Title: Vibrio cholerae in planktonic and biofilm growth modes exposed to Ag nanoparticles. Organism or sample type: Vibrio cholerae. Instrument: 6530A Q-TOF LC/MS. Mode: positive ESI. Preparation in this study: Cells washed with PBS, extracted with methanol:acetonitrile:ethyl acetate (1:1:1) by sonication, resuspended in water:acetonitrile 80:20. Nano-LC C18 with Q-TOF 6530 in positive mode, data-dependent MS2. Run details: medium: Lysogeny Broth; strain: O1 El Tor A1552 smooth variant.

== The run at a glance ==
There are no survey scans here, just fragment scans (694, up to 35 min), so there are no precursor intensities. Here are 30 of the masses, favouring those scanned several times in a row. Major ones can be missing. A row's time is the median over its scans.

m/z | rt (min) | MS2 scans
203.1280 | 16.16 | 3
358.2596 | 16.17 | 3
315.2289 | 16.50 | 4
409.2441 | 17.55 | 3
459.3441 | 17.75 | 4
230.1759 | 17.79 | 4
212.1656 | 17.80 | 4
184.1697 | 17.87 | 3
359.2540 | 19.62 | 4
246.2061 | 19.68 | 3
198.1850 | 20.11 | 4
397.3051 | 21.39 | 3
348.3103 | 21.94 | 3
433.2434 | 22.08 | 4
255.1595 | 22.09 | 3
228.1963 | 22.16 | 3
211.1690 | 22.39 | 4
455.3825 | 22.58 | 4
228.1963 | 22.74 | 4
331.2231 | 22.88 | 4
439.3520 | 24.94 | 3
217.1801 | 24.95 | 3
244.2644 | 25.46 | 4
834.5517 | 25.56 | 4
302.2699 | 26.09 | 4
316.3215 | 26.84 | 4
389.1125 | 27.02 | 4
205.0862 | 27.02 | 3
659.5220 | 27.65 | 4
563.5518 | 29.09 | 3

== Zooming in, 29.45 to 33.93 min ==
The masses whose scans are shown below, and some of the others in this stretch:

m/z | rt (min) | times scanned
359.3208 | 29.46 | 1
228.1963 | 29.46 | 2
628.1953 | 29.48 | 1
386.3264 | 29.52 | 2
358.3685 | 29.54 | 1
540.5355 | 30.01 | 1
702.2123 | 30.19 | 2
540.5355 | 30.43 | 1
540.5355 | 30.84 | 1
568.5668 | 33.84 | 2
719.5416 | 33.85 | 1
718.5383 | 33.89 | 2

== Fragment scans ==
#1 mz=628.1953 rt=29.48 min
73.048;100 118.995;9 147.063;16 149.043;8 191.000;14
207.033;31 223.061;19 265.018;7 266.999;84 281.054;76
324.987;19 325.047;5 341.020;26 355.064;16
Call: Reads as siloxane background ion. Confidence 0.95.

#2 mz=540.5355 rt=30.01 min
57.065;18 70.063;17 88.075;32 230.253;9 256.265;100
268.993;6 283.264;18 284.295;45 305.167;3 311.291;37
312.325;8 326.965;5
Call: The ion is C34H70NO3+. Confidence 0.99.
Assigned peaks:
  312.325 C20H42NO+
  311.291 C20H39O2+
  284.295 C18H38NO+
  283.264 C18H35O2+
  256.265 C16H34NO+
  88.075 C4H10NO+

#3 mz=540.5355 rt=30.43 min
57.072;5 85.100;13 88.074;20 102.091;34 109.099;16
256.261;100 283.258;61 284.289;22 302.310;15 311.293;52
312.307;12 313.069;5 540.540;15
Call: The ion is C34H70NO3+. Confidence 0.99.
Assigned peaks:
  311.293 C20H39O2+
  256.261 C16H34NO+
  109.099 C8H13+
  102.091 C5H12NO+
  88.074 C4H10NO+
  85.100 C6H13+

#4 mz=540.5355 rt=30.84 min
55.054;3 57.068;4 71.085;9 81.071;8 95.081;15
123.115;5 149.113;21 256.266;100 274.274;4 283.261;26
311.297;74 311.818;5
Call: The ion is C34H70NO3+. This scan alone may not settle the call. Much of the strong signal is not assigned to this ion.

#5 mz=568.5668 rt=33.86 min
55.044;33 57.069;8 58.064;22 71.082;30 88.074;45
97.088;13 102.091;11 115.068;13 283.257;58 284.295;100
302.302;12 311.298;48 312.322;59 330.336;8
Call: The ion is C36H74NO3+. Confidence 0.99. Likely class: Fatty Acyls.
Assigned peaks:
  330.336 C20H44NO2+
  312.322 C20H42NO+
  302.302 C18H40NO2+
  284.295 C18H38NO+
  57.069 C4H9+

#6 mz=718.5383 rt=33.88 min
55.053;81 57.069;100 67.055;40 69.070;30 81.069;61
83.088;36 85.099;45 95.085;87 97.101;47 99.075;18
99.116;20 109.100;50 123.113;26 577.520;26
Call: The ion is C39H77NO8P+. Confidence 1.00.
Assigned peaks:
  577.520 C37H69O4+
  109.100 C8H13+
  99.116 C7H15+
  97.101 C7H13+
  95.085 C7H11+
  85.099 C6H13+
  81.069 C6H9+
  69.070 C5H9+
  67.055 C5H7+
  57.069 C4H9+
  55.053 C4H7+

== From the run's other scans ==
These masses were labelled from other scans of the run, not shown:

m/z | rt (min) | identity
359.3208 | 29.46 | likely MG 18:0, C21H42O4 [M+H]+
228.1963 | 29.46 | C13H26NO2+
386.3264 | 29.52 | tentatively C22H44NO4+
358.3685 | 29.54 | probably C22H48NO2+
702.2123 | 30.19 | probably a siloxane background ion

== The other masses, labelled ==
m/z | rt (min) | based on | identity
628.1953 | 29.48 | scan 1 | probably a siloxane background ion
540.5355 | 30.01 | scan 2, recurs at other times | C34H70NO3+ (perhaps background, or a peak's tail)
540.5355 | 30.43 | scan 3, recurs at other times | C34H70NO3+ (perhaps background, or a peak's tail)
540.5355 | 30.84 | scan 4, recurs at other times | probably C34H70NO3+ (the spectrum may be mixed) (perhaps background, or a peak's tail)
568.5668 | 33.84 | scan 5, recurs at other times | C36H74NO3+ (perhaps background, or a peak's tail)
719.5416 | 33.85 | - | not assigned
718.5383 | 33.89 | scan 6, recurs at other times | C39H77NO8P+ (perhaps background, or a peak's tail)